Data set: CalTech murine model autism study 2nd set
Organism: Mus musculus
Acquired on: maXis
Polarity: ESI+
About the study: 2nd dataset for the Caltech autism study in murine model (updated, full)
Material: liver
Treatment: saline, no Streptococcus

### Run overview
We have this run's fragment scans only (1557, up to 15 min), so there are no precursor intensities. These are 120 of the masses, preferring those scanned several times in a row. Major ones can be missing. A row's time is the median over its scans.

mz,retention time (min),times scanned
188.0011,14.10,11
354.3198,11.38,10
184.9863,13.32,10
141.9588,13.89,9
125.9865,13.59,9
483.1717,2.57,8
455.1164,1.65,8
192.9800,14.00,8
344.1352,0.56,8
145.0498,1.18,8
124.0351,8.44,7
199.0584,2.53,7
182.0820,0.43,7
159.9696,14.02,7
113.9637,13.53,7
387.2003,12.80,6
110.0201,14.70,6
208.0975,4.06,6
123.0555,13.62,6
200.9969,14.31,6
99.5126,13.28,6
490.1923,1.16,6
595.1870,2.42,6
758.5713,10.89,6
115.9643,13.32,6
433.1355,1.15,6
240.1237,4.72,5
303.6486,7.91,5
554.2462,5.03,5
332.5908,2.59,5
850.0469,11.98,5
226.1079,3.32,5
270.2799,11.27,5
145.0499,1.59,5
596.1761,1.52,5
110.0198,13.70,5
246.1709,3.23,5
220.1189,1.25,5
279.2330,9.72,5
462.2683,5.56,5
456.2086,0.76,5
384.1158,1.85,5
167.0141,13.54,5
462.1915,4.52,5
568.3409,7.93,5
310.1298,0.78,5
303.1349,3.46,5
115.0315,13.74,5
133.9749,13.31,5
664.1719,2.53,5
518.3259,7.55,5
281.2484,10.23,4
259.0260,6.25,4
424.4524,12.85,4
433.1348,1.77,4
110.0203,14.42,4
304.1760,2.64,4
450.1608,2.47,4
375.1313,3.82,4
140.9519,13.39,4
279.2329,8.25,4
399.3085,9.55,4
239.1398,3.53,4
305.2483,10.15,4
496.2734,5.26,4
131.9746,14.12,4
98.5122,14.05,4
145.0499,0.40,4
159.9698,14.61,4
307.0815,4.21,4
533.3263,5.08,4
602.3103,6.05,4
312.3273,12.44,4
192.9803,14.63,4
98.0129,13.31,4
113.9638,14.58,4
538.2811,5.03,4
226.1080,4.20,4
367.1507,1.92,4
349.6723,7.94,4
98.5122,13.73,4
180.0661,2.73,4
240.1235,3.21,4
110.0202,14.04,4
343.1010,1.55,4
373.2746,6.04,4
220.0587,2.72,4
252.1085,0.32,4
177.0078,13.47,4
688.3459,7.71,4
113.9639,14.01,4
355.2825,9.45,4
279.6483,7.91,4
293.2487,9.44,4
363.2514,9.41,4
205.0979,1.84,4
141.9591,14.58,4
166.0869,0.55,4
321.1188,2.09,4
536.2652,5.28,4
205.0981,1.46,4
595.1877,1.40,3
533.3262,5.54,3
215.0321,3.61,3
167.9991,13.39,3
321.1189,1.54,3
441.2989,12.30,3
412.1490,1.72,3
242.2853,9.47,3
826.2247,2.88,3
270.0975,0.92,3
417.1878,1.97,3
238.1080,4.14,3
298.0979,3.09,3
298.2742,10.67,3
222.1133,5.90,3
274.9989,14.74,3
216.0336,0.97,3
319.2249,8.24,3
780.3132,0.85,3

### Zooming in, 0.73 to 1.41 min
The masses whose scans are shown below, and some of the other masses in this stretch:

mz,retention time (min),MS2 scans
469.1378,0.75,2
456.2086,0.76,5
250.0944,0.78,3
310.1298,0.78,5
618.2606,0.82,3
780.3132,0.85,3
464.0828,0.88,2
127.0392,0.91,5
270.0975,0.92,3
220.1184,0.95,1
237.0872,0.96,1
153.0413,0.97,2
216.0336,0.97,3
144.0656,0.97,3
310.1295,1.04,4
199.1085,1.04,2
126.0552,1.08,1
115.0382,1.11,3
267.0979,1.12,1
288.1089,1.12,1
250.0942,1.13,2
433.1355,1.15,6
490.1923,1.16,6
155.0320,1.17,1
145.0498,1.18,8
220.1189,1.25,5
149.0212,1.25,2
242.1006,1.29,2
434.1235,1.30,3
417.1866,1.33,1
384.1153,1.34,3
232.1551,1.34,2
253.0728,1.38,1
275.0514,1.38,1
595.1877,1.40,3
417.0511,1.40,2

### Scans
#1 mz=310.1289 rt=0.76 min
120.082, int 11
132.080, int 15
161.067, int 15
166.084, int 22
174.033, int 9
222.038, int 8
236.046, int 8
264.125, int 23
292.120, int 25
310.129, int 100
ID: Tentative composition C15H20NO6+. Confidence 0.81.
Assigned peaks:
310.129 = C15H20NO6+ precursor
292.120 = C15H18NO5+ (loss of H2O)
264.125 = C14H18NO4+ (loss of CH2O2)
120.082 = C8H10N+

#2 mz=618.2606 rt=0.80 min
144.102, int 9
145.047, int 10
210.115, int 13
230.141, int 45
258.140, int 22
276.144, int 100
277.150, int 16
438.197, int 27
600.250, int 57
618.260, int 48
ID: Ion C24H44NO17+, likely [M+H]+ of C24H43NO17; structure open. Confidence 0.84.
Assigned peaks:
618.260 = C24H44NO17+ precursor
600.250 = C24H42NO16+ (loss of H2O)
438.197 = C18H32NO11+
276.144 = C12H22NO6+
258.140 = C20H18+•
144.102 = C7H14NO2+

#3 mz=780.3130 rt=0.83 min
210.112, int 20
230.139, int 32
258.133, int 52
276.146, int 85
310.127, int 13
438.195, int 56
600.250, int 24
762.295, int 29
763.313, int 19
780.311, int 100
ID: Ion C30H54NO22+, likely [M+H]+ of C30H53NO22; structure open. Confidence 0.82. Class: Organooxygen compounds. A better scan would help confirm this.
Assigned peaks:
780.311 = C30H54NO22+ precursor
763.313 = C30H53NO21+•
600.250 = C24H42NO16+
438.195 = C18H32NO11+
310.127 = C15H20NO6+
276.146 = C12H22NO6+
258.133 = C12H20NO5+
230.139 = C11H20NO4+
210.112 = C11H16NO3+

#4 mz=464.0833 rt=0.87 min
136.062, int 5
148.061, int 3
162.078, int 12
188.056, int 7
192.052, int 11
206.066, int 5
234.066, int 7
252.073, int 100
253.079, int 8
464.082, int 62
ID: C14H18N5O11P, seen as [M+H]+. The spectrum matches 2-[[9-[(2S,3S,4R,5R)-3,4-dihydroxy-5-(phosphonooxymethyl)oxolan-2-yl]purin-6-yl]amino]butanedioic acid, O=C(O)CC(Nc1ncnc2c1ncn2C1OC(COP(=O)(O)O)C(O)C1O)C(=O)O (MSI level 2). Compound class: Purine nucleotides.
Assigned peaks:
464.082 = C14H19N5O11P+ precursor
234.066 = C14H8N3O+
136.062 = C5H6N5+ protonated adenine

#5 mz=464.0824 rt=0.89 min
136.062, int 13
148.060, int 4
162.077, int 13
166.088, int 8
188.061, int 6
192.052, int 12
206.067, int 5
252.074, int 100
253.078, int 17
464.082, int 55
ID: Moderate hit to 2-[[9-[(2S,3S,4R,5R)-3,4-dihydroxy-5-(phosphonooxymethyl)oxolan-2-yl]purin-6-yl]amino]butanedioic acid, O=C(O)CC(Nc1ncnc2c1ncn2C1OC(COP(=O)(O)O)C(O)C1O)C(=O)O; C14H18N5O11P as [M+H]+. The formula is firmer than the structure. Class: Purine nucleotides.
Assigned peaks:
464.082 = C14H19N5O11P+ precursor
136.062 = C5H6N5+

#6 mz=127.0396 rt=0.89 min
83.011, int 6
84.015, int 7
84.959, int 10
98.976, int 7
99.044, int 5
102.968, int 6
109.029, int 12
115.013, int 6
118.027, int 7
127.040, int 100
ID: Tentative composition C6H7O3+.

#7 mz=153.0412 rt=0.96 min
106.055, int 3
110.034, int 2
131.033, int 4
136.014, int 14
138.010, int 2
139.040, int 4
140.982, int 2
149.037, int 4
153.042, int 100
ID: [M+H]+ of C5H4N4O2; best candidate, uncertain: Oxypurinol, O=c1nc2[nH][nH]cc-2c(=O)[nH]1.

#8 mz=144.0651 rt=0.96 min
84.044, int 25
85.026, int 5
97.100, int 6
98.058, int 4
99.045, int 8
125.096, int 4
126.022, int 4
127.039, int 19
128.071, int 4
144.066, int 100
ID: The ion is C6H10NO3+. Confidence 1.00.
Assigned peaks:
144.066 = C6H10NO3+ precursor
127.039 = C6H7O3+ (loss of NH3)
99.045 = C5H7O2+ (loss of CH3NO)
84.044 = C4H6NO+ (loss of C2H4O2)
Ranked candidates:
Glutamic acid gamma methyl ester, COC(=O)CCC(N)C(=O)O as [M+H-H2O]+ (0.36)
3-aminoadipic acid, NC(CCC(=O)O)CC(=O)O as [M+H-H2O]+ (0.05)
Aminoadipate, NC(CCCC(=O)O)C(=O)O as [M+H-H2O]+ (0.04)
methyl glutamate, COC(=O)C(N)CCC(=O)O as [M+H-H2O]+ (0.04)
Methyl L-pyroglutamate, COC(=O)C1CCC(O)=N1 as [M+H]+ (0.03)
not listed (0.48)

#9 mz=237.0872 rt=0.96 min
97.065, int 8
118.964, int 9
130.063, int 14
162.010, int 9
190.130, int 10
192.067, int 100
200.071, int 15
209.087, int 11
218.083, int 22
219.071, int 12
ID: Tentative composition C11H13N2O4+. Confidence 0.58.
Assigned peaks:
192.067 = C10H10NO3+ (loss of CH3NO)
97.065 = C6H9O+

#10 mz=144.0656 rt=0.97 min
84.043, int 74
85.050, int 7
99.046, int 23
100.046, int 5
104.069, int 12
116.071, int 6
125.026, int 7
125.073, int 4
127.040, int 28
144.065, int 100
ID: The ion is C6H10NO3+. A better scan would help confirm this.

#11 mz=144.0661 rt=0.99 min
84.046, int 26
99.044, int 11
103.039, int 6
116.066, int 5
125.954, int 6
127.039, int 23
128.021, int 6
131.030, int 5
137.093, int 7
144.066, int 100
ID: Ion C6H10NO3+, likely [M+H]+ of C6H9NO3; structure open. Confidence 0.90.
Assigned peaks:
144.066 = C6H10NO3+ precursor
127.039 = C6H7O3+ (loss of NH3)
103.039 = C4H7O3+ (loss of C2H3N)
99.044 = C5H7O2+ (loss of CH3NO)
84.046 = C4H6NO+ (loss of C2H4O2)

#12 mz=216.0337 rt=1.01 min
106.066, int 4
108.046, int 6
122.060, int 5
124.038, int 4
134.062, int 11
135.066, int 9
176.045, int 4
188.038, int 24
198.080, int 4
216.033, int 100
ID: The ion is C8H10NO4S+. A better scan would help confirm this.

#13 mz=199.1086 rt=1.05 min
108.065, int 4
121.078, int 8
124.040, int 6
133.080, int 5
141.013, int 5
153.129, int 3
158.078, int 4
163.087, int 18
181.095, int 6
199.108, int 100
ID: Tentative composition C9H15N2O3+.

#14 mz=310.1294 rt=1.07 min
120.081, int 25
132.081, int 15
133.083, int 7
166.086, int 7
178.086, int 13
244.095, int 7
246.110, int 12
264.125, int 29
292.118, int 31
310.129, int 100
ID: The ion is C15H20NO6+. Confidence 0.99. Class: Carboxylic acids and derivatives.
Assigned peaks:
310.129 = C15H20NO6+ precursor
292.118 = C15H18NO5+ (loss of H2O)
264.125 = C14H18NO4+ (loss of CH2O2)
244.095 = C11H16O6+•
178.086 = C10H12NO2+
166.086 = C9H12NO2+
132.081 = C9H10N+
120.081 = C8H10N+

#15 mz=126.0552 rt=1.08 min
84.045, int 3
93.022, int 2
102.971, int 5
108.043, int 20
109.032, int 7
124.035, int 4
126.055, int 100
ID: Ion C6H8NO2+, likely [M+H]+ of C6H7NO2; structure open. Confidence 0.87.
Assigned peaks:
126.055 = C6H8NO2+ precursor
108.043 = C6H6NO+ (loss of H2O)
93.022 = C5H3NO+•
84.045 = C4H6NO+ (loss of C2H2O)
Ranked candidates for C6H7NO2 [M+H]+:
4-Aminocatechol, Nc1ccc(O)c(O)c1 (0.14)
1,4-dihydroazepine-5,7-dione, O=C1CC=CNC(=O)C1 (0.04)
not listed (0.82)

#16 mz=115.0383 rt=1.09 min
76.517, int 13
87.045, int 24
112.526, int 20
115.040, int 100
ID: Tentative composition C5H7O3+. This ion alone may not settle the call.

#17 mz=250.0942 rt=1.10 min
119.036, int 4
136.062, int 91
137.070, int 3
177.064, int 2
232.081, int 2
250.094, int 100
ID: The ion is C10H12N5O3+. Confidence 1.00.
Assigned peaks:
250.094 = C10H12N5O3+ precursor
136.062 = C5H6N5+
119.036 = C5H3N4+

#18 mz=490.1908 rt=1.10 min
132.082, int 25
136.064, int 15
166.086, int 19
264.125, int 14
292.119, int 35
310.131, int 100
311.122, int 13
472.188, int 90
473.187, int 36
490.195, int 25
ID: Ion C21H32NO12+, likely [M+H]+ of C21H31NO12; structure open. Confidence 0.93.
Assigned peaks:
490.195 = C21H32NO12+ precursor
473.187 = C21H31NO11+•
310.131 = C15H20NO6+
292.119 = C15H18NO5+
264.125 = C14H18NO4+
166.086 = C9H12NO2+
132.082 = C9H10N+

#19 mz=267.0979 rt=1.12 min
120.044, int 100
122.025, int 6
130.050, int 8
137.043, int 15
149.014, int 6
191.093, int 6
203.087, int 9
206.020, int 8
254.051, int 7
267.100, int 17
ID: Ion C12H15N2O5+, likely [M+H]+ of C12H14N2O5; structure open. Confidence 0.87. Class: Carboxylic acids and derivatives.
Assigned peaks:
267.100 = C12H15N2O5+ precursor
130.050 = C5H8NO3+
120.044 = C7H6NO+
Ranked candidates for C12H14N2O5 [M+H]+:
Aminobenzoyl-glutamate, Nc1ccc(C(=O)NC(CCC(=O)O)C(=O)O)cc1 (0.34)
not listed (0.66)

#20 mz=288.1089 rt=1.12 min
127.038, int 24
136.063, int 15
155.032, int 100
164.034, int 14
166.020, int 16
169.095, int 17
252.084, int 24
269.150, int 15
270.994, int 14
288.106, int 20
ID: Unassigned.

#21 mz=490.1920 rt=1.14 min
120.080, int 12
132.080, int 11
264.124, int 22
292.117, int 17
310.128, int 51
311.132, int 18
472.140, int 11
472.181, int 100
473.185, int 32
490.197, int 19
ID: Ion C21H32NO12+, likely [M+H]+ of C21H31NO12; structure open. Confidence 0.95.
Assigned peaks:
490.197 = C21H32NO12+ precursor
472.181 = C21H30NO11+ (loss of H2O)
310.128 = C15H20NO6+
292.117 = C15H18NO5+
264.124 = C14H18NO4+
132.080 = C9H10N+
120.080 = C8H10N+

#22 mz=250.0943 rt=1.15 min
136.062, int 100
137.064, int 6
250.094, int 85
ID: The ion is C10H12N5O3+. Confidence 1.00.
Assigned peaks:
250.094 = C10H12N5O3+ precursor
136.062 = C5H6N5+

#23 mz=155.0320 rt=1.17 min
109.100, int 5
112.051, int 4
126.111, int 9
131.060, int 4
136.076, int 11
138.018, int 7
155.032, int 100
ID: The ion is C5H8NaO4+. This ion alone may not settle the call.

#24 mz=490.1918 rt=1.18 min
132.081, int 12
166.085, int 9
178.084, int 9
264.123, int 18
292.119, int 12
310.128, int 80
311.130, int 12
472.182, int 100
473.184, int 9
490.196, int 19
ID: Ion C21H32NO12+, likely [M+H]+ of C21H31NO12; structure open. Confidence 0.96.
Assigned peaks:
490.196 = C21H32NO12+ precursor
472.182 = C21H30NO11+ (loss of H2O)
310.128 = C15H20NO6+
292.119 = C15H18NO5+
264.123 = C14H18NO4+
132.081 = C9H10N+

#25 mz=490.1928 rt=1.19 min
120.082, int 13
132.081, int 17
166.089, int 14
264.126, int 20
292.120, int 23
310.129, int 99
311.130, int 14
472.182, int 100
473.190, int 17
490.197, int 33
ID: Ion C21H32NO12+, likely [M+H]+ of C21H31NO12; structure open. Confidence 0.97.
Assigned peaks:
490.197 = C21H32NO12+ precursor
473.190 = C21H31NO11+•
472.182 = C21H30NO11+ (loss of H2O)
310.129 = C15H20NO6+
292.120 = C15H18NO5+
132.081 = C9H10N+
120.082 = C8H10N+

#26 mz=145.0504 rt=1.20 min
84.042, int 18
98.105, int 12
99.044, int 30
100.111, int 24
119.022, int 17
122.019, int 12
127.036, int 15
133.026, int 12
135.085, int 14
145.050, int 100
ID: Tentative composition C6H9O4+.

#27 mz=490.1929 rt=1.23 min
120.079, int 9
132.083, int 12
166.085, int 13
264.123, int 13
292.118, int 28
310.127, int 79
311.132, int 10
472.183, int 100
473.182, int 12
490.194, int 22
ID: Ion C21H32NO12+, likely [M+H]+ of C21H31NO12; structure open. Confidence 0.97.
Assigned peaks:
490.194 = C21H32NO12+ precursor
472.183 = C21H30NO11+ (loss of H2O)
310.127 = C15H20NO6+
292.118 = C15H18NO5+
264.123 = C14H18NO4+

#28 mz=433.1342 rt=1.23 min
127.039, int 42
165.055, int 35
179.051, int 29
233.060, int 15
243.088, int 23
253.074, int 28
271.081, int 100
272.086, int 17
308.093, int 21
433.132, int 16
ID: Ion C18H25O12+, likely [M+H]+ of C18H24O12; structure open. Confidence 0.73.
Assigned peaks:
433.132 = C18H25O12+ precursor
271.081 = C12H15O7+
243.088 = C11H15O6+
233.060 = C16H9O2+
165.055 = C9H9O3+
127.039 = C6H7O3+

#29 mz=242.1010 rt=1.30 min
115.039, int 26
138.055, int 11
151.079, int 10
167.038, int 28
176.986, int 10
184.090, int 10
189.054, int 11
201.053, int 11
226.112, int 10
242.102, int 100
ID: The ion is C9H17NNaO5+. This ion alone may not settle the call.

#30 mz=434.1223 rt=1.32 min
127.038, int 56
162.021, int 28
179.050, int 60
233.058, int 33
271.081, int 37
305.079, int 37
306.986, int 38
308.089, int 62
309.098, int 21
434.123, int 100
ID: Ion C16H24N3O9S+, likely [M+H]+ of C16H23N3O9S; structure open. Confidence 0.87. Class: Carboxylic acids and derivatives. A better scan would help confirm this.
Assigned peaks:
434.123 = C16H24N3O9S+ precursor
309.098 = C15H17O7+
308.089 = C13H14N3O6+
306.986 = C8H7N2O9S+
305.079 = C11H17N2O6S+
271.081 = C12H15O7+
233.058 = C8H13N2O4S+
127.038 = C4H5N3O2+•

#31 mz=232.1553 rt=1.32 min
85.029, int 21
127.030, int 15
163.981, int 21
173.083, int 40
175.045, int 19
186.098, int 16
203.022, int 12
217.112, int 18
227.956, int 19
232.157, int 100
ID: The ion is C11H22NO4+. A better scan would help confirm this. Some main peaks are unassigned, so the spectrum may be mixed.

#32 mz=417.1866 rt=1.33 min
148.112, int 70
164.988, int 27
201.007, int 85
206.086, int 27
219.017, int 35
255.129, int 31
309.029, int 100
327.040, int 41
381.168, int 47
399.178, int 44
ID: Mass differences fit H2O to 399.178. Fragments with one fitting formula: 148.112 C10H14N+.

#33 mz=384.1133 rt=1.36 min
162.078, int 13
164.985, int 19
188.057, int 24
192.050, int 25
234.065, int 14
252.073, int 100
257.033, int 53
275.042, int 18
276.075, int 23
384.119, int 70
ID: [M+H]+ of C14H17N5O8; best candidate, uncertain: S-N6-succinyladenosine, O=C(O)CC(Nc1ncnc2c1ncn2C1OC(CO)C(O)C1O)C(=O)O. Confidence 0.52. Class: Purine nucleosides.
Assigned peaks:
384.119 = C14H18N5O8+ precursor
275.042 = C11H7N4O5+
252.073 = C9H10N5O4+
234.065 = C11H10N2O4+•
192.050 = C6H10NO6+
162.078 = C7H8N5+
Ranked candidates for C14H17N5O8 [M+H]+:
S-N6-succinyladenosine, O=C(O)CC(Nc1ncnc2c1ncn2C1OC(CO)C(O)C1O)C(=O)O (0.52)
not listed (0.48)

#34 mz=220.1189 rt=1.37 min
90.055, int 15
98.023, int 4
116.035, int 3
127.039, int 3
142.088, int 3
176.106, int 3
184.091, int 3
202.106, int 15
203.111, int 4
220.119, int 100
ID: [M+H]+ of C9H17NO5; best candidate, uncertain: pantothenic acid, CC(C)(CO)C(O)C(=O)NCCC(=O)O. Confidence 0.57.
Assigned peaks:
220.119 = C9H18NO5+ precursor
202.106 = C9H16NO4+ (loss of H2O)
127.039 = C6H7O3+
116.035 = C4H6NO3+
98.023 = C4H4NO2+
90.055 = C3H8NO2+
Ranked candidates for C9H17NO5 [M+H]+:
pantothenic acid, CC(C)(CO)C(O)C(=O)NCCC(=O)O (0.57)
2-[(2,4-dihydroxy-3,3-dimethylbutanoyl)amino]propanoic acid, CC(NC(=O)C(O)C(C)(C)CO)C(=O)O (0.06)
not listed (0.37)

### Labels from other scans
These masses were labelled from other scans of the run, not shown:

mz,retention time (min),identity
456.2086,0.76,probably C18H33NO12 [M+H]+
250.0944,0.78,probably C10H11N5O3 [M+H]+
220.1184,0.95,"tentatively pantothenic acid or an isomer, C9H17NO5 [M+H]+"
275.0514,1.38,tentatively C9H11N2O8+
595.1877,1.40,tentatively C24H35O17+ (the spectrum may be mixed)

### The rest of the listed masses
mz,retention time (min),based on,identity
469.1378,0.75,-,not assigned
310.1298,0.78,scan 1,tentatively C15H20NO6+
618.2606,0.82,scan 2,probably C24H43NO17 [M+H]+
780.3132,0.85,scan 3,probably C30H53NO22 [M+H]+
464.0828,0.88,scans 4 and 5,"putatively 2-[[9-[(2S,3S,4R,5R)-3,4-dihydroxy-5-(phosphonooxymethyl)oxolan-2-yl]purin-6-yl]amino]butanedioic acid, C14H18N5O11P [M+H]+"
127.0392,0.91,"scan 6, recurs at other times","tentatively C6H7O3+ (perhaps background, or a peak's tail)"
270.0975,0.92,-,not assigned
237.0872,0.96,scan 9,tentatively C11H13N2O4+
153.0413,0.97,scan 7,"tentatively Oxypurinol, C5H4N4O2 [M+H]+"
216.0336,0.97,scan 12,probably C8H10NO4S+
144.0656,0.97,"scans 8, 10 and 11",probably C6H9NO3 [M+H]+
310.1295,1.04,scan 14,C15H20NO6+
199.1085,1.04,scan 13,tentatively C9H15N2O3+
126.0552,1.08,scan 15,probably C6H7NO2 [M+H]+
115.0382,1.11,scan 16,tentatively C5H7O3+
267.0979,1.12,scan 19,probably C12H14N2O5 [M+H]+
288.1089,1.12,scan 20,not assigned
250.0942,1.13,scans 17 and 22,C10H12N5O3+
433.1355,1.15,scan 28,probably C18H24O12 [M+H]+
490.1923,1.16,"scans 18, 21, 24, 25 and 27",probably C21H31NO12 [M+H]+
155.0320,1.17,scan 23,probably C5H8NaO4+
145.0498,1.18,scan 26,tentatively C6H9O4+
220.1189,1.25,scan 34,"tentatively pantothenic acid, C9H17NO5 [M+H]+"
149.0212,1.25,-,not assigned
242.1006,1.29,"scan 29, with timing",probably [M+Na]+ of the molecule that gives 220.1189 (tentatively pantothenic acid)
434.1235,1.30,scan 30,probably C16H23N3O9S [M+H]+
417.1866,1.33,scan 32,not assigned
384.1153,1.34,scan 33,"tentatively S-N6-succinyladenosine, C14H17N5O8 [M+H]+"
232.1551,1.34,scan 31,probably C11H22NO4+ (the spectrum may be mixed)
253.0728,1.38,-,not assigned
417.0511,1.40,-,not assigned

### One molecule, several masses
- At 1.25 min, 2 masses probably come from one molecule, tentatively pantothenic acid (C9H17NO5): 220.1189 [M+H]+ and 242.1006 [M+Na]+.